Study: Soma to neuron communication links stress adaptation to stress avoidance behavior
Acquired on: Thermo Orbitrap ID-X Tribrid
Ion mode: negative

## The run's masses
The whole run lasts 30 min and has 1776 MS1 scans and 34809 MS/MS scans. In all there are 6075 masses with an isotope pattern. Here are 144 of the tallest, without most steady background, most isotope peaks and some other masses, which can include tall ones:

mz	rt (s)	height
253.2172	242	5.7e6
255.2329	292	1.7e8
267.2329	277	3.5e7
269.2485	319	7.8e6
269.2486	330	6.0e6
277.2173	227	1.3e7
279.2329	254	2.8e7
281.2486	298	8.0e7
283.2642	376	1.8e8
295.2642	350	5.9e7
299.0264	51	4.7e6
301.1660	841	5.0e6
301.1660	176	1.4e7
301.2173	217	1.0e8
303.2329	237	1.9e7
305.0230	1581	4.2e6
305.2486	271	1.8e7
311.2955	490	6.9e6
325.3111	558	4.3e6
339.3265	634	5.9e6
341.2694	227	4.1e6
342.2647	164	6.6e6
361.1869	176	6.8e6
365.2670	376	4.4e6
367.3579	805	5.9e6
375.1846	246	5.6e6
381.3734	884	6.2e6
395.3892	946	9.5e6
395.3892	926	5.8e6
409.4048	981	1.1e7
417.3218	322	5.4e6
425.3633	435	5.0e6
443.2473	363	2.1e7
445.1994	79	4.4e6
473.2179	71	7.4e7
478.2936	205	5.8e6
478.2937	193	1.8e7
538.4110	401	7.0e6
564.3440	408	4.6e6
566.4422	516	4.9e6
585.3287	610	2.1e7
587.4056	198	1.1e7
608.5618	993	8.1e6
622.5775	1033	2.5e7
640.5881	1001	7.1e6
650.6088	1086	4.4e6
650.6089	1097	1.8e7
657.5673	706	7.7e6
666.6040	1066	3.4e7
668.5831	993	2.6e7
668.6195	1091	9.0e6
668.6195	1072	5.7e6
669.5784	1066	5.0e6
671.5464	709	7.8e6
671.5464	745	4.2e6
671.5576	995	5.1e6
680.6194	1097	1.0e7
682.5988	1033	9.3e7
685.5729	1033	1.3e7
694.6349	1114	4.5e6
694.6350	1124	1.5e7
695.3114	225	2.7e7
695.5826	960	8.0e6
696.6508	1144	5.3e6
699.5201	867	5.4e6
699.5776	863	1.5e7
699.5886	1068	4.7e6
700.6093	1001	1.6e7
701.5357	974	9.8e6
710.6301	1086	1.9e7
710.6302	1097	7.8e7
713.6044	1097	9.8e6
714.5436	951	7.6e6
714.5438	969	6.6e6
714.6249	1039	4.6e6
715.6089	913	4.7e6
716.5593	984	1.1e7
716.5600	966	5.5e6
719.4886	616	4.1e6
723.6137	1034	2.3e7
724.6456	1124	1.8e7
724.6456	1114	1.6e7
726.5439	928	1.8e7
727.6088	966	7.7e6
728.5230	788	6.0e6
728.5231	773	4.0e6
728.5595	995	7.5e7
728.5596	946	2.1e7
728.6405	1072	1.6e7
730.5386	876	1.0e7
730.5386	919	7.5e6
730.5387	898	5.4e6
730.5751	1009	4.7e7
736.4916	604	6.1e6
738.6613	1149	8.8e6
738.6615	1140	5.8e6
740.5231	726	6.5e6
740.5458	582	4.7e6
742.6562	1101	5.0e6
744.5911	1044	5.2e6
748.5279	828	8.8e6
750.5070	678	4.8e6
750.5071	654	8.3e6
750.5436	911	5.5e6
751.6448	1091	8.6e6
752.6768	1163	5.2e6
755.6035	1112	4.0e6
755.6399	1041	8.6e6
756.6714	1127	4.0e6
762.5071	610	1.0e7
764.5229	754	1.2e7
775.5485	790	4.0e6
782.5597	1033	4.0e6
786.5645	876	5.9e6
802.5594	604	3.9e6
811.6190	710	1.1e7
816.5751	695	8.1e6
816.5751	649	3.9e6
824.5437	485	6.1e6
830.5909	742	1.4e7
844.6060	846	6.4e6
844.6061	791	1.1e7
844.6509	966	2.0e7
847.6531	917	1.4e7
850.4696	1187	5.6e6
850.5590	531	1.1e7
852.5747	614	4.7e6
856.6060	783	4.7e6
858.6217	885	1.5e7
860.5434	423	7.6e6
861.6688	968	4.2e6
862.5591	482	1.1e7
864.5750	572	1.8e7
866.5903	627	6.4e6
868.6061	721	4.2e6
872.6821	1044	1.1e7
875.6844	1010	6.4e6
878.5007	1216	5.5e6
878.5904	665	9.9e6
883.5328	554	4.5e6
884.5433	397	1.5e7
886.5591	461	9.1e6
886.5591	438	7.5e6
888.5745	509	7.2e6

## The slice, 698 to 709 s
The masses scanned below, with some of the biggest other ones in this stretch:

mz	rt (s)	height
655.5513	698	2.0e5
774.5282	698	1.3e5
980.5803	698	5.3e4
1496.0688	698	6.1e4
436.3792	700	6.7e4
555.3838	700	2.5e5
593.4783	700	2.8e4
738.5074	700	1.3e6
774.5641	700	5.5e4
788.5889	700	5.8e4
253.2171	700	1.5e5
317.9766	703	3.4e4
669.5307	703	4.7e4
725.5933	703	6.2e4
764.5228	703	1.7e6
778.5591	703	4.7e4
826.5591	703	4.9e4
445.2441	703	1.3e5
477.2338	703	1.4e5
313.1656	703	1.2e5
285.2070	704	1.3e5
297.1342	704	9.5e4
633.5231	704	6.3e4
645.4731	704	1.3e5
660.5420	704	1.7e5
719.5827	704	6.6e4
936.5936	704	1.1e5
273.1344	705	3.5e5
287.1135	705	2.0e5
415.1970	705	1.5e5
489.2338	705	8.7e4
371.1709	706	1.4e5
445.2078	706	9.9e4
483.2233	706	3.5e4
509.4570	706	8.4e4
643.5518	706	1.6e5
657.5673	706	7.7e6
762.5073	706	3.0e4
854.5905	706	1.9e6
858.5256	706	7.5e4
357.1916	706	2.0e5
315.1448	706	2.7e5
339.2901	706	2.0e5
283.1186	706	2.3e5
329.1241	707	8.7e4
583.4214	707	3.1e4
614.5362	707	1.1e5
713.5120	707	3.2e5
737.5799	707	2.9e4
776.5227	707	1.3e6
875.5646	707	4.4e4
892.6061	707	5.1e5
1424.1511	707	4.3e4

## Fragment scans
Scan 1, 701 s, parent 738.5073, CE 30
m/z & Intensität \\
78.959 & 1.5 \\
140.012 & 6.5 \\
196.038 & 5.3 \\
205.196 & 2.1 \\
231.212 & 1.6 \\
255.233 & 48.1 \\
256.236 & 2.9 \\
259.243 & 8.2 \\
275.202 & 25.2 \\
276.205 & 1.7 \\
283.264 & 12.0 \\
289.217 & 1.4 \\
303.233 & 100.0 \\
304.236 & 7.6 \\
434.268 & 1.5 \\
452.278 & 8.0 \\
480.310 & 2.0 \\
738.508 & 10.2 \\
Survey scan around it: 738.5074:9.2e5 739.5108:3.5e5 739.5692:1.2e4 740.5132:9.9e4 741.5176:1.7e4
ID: The fragments point to phosphatidylethanolamine: PE 16:0_20:4, C41H74NO8P, [M-H]-. Chain lengths come from the fragments; sn-positions and double-bond positions are open.
Peak assignments: m/z 140.012 C2H7NO4P-; m/z 196.038 C5H11NO5P-; m/z 255.233 C16H31O2-; m/z 259.243 C19H31-; m/z 275.202 C18H27O2-; m/z 283.264 C18H35O2-; m/z 303.233 C20H31O2-; m/z 452.278 C21H43NO7P-; m/z 738.508 C41H73NO8P- precursor

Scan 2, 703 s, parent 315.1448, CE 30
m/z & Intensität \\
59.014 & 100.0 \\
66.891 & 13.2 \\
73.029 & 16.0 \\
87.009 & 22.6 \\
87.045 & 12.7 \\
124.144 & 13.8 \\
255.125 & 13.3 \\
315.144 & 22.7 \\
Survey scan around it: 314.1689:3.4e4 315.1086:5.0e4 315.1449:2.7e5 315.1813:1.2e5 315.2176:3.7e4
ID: Best ion formula, uncertain: C15H23O7-. Estimated probability 0.86.
Peak assignments: m/z 59.014 C2H3O2-; m/z 73.029 C3H5O2-; m/z 87.009 C3H3O3-; m/z 87.045 C4H7O2-; m/z 255.125 C13H19O5- (loss of C2H4O2); m/z 315.144 C15H23O7- precursor

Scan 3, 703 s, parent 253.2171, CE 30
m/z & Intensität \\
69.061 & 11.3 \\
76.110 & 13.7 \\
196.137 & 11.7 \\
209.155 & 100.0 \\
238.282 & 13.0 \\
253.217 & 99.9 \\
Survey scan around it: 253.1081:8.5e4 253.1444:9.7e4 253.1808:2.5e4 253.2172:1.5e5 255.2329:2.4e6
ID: C16H29O2-; most likely C16H30O2 as [M-H]-. No structure assigned. Estimated probability 0.74. The spectrum may be mixed.
Peak assignments: m/z 209.155 C13H21O2- (loss of C3H8); m/z 253.217 C16H29O2- precursor

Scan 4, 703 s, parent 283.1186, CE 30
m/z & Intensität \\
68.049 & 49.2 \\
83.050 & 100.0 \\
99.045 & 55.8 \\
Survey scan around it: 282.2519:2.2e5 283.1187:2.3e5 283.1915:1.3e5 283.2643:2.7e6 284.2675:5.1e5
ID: Best ion formula, uncertain: C14H19O6-. Estimated probability 0.53. The spectrum may be mixed.
Peak assignments: m/z 83.050 C5H7O-; m/z 99.045 C5H7O2- (loss of C9H12O4)

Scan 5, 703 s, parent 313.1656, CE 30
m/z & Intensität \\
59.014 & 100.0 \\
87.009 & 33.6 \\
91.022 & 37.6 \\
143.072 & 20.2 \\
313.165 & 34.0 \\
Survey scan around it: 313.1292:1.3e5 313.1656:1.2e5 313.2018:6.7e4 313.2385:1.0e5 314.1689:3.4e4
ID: Best ion formula, uncertain: C16H25O6-. A better scan would help confirm this. Estimated probability 0.87. The spectrum may be mixed.
Peak assignments: m/z 59.014 C2H3O2-; m/z 87.009 C3H3O3-; m/z 143.072 C7H11O3- (loss of C9H14O3); m/z 313.165 C16H25O6- precursor

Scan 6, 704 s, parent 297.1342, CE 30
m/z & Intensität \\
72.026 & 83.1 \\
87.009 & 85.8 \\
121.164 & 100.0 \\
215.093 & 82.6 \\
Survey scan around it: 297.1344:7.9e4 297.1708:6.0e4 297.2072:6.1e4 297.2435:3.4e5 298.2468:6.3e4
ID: Best ion formula, uncertain: C15H21O6-. Another ion of the same compound would help confirm this. The spectrum may be mixed.

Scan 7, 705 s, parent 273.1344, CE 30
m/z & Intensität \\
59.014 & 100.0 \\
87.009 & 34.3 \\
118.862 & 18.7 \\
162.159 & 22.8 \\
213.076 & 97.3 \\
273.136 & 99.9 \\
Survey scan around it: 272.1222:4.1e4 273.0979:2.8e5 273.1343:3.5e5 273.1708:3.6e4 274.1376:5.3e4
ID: Best ion formula, uncertain: C13H21O6-. Estimated probability 0.72.
Peak assignments: m/z 59.014 C2H3O2-; m/z 87.009 C3H3O3- (loss of C10H18O3); m/z 213.076 C10H13O5- (loss of C3H8O); m/z 273.136 C13H21O6- precursor

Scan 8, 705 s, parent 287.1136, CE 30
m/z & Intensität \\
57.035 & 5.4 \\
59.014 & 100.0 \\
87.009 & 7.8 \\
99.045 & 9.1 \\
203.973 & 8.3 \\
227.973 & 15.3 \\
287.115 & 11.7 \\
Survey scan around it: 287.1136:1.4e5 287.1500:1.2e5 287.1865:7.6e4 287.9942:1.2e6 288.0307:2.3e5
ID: Best ion formula, uncertain: C13H19O7-. Estimated probability 0.56. The spectrum may be mixed.
Peak assignments: m/z 57.035 C3H5O-; m/z 59.014 C2H3O2-; m/z 87.009 C3H3O3-; m/z 99.045 C5H7O2- (loss of C8H12O5); m/z 287.115 C13H19O7- precursor

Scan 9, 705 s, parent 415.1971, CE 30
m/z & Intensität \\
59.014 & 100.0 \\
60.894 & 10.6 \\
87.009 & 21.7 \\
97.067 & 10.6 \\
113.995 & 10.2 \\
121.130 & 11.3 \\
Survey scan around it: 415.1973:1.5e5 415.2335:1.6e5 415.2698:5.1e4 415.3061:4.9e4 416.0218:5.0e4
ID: Ion formula C20H31O9-; adduct and structure open. A better scan would help confirm this. Estimated probability 0.94. The spectrum may be mixed.
Peak assignments: m/z 59.014 C2H3O2-; m/z 87.009 C3H3O3-; m/z 97.067 C6H9O-; m/z 113.995 C4H2O4-•

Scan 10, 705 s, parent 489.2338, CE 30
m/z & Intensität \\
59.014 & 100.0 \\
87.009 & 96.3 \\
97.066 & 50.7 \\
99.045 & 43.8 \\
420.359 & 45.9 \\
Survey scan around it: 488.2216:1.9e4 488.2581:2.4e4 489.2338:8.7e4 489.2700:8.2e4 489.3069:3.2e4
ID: Best ion formula, uncertain: C23H37O11-. Another ion of the same compound would help confirm this. Estimated probability 0.67. The spectrum may be mixed.
Peak assignments: m/z 59.014 C2H3O2-; m/z 87.009 C3H3O3-; m/z 97.066 C6H9O-; m/z 99.045 C5H7O2-

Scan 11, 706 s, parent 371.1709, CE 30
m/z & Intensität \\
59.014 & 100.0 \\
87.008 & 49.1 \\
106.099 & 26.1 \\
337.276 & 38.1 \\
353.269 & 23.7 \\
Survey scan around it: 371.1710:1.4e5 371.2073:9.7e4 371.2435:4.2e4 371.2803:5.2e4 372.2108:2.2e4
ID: Best ion formula, uncertain: C18H27O8-. Estimated probability 0.80. The spectrum may be mixed.
Peak assignments: m/z 59.014 C2H3O2-; m/z 87.008 C3H3O3-

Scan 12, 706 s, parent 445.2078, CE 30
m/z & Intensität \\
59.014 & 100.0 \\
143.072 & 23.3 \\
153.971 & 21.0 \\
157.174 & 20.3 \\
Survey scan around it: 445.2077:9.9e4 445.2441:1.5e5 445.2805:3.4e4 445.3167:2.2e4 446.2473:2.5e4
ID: Best ion formula, uncertain: C21H33O10-. A better scan would help confirm this. Estimated probability 0.79. The spectrum may be mixed.
Peak assignments: m/z 59.014 C2H3O2-; m/z 143.072 C7H11O3-

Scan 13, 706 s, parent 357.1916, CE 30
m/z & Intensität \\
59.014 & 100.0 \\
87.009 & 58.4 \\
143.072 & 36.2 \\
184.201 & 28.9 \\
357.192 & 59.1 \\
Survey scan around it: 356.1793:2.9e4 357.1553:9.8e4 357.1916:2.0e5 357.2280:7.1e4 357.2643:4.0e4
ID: Best ion formula, uncertain: C18H29O7-. Estimated probability 0.85. The spectrum may be mixed.
Peak assignments: m/z 59.014 C2H3O2-; m/z 87.009 C3H3O3-; m/z 143.072 C7H11O3-; m/z 357.192 C18H29O7- precursor

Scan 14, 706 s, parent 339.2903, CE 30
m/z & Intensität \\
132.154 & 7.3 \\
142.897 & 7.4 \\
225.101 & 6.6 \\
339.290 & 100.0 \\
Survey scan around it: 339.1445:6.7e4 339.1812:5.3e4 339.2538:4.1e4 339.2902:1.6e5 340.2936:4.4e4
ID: Best ion formula, uncertain: C21H39O3-. A better scan would help confirm this. The spectrum may be mixed.

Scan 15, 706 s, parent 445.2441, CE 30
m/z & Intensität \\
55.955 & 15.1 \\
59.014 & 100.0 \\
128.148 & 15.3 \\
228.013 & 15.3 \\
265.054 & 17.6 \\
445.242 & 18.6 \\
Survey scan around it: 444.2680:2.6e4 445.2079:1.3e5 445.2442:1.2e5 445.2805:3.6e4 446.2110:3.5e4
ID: Best ion formula, uncertain: C22H37O9-. A better scan would help confirm this. Estimated probability 0.89. The spectrum may be mixed.
Peak assignments: m/z 59.014 C2H3O2-; m/z 445.242 C22H37O9- precursor

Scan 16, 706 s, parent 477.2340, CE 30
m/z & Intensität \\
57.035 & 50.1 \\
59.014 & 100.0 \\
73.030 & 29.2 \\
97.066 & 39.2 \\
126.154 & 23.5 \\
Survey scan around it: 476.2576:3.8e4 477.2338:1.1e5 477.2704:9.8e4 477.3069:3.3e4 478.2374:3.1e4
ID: Best ion formula, uncertain: C22H37O11-. Estimated probability 0.85. The spectrum may be mixed.
Peak assignments: m/z 57.035 C3H5O-; m/z 59.014 C2H3O2-; m/z 73.030 C3H5O2-; m/z 97.066 C6H9O-

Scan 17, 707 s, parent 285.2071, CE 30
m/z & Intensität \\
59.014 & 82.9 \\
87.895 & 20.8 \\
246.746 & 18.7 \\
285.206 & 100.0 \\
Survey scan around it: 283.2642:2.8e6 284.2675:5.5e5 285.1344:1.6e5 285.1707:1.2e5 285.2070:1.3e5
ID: Best ion formula, uncertain: C16H29O4-. Estimated probability 0.86. The spectrum may be mixed.
Peak assignments: m/z 59.014 C2H3O2-; m/z 285.206 C16H29O4- precursor

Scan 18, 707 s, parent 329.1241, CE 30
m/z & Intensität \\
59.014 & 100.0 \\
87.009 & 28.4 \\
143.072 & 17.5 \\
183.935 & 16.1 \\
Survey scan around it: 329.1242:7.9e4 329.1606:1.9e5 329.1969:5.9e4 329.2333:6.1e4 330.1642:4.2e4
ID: Ion formula C15H21O8-; adduct and structure open. A better scan would help confirm this. Estimated probability 0.96. The spectrum may be mixed.
Peak assignments: m/z 59.014 C2H3O2-; m/z 87.009 C3H3O3-; m/z 143.072 C7H11O3- (loss of C8H10O5)

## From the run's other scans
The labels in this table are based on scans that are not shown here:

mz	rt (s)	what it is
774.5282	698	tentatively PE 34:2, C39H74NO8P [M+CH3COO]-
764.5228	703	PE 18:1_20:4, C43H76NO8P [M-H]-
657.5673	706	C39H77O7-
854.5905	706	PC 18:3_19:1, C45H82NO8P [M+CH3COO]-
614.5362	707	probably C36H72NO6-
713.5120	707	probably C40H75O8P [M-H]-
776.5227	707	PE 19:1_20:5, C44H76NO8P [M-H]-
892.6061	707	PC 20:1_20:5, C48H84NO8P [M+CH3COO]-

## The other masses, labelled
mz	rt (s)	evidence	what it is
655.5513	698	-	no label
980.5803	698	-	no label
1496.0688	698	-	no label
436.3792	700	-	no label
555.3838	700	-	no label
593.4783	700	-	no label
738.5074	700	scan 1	PE 16:0_20:4, C41H74NO8P [M-H]-
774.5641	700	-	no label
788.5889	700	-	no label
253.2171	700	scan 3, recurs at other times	probably C16H30O2 [M-H]- (the spectrum may be mixed) (perhaps background, or a peak's tail)
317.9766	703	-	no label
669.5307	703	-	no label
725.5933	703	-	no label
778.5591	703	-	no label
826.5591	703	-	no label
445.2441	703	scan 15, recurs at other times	tentatively C22H37O9- (the spectrum may be mixed) (perhaps background, or a peak's tail)
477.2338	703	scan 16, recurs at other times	tentatively C22H37O11- (the spectrum may be mixed) (perhaps background, or a peak's tail)
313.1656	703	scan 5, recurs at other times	tentatively C16H25O6- (the spectrum may be mixed) (perhaps background, or a peak's tail)
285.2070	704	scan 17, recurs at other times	tentatively C16H29O4- (the spectrum may be mixed) (perhaps background, or a peak's tail)
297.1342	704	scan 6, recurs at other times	tentatively C15H21O6- (the spectrum may be mixed) (perhaps background, or a peak's tail)
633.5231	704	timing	probably [M+Cl]- of the molecule that gives 657.5673 (C37H74O5)
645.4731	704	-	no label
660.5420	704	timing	probably [M+NO3]- of the molecule that gives 657.5673 (C37H74O5)
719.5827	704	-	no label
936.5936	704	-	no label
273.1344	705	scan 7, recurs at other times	tentatively C13H21O6- (perhaps background, or a peak's tail)
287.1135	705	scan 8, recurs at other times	tentatively C13H19O7- (the spectrum may be mixed) (perhaps background, or a peak's tail)
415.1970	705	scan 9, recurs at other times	probably C20H31O9- (the spectrum may be mixed) (perhaps background, or a peak's tail)
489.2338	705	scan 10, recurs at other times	tentatively C23H37O11- (the spectrum may be mixed) (perhaps background, or a peak's tail)
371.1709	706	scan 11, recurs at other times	tentatively C18H27O8- (the spectrum may be mixed) (perhaps background, or a peak's tail)
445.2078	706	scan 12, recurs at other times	tentatively C21H33O10- (the spectrum may be mixed) (perhaps background, or a peak's tail)
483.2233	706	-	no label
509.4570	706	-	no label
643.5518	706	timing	probably [M+HCOO]- of the molecule that gives 657.5673 (C37H74O5)
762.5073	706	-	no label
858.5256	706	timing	probably [M-H+CH3COONa]- of the molecule that gives 776.5227 (PE 19:1_20:5)
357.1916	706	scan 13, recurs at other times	tentatively C18H29O7- (the spectrum may be mixed) (perhaps background, or a peak's tail)
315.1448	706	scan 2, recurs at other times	tentatively C15H23O7- (perhaps background, or a peak's tail)
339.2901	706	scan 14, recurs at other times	tentatively C21H39O3- (the spectrum may be mixed) (perhaps background, or a peak's tail)
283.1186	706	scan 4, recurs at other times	tentatively C14H19O6- (the spectrum may be mixed) (perhaps background, or a peak's tail)
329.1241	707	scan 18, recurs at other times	probably C15H21O8- (the spectrum may be mixed) (perhaps background, or a peak's tail)
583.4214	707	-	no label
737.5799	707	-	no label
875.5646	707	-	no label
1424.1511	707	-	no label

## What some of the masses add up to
- At 706 s, 4 masses probably come from one molecule, C37H74O5: 657.5673 [M+CH3COO]-, 643.5518 [M+HCOO]-, 633.5231 [M+Cl]- and 660.5420 [M+NO3]-.
- At 707 s, 2 masses probably come from one molecule, PE 19:1_20:5 (C44H76NO8P): 776.5227 [M-H]- and 858.5256 [M-H+CH3COONa]-.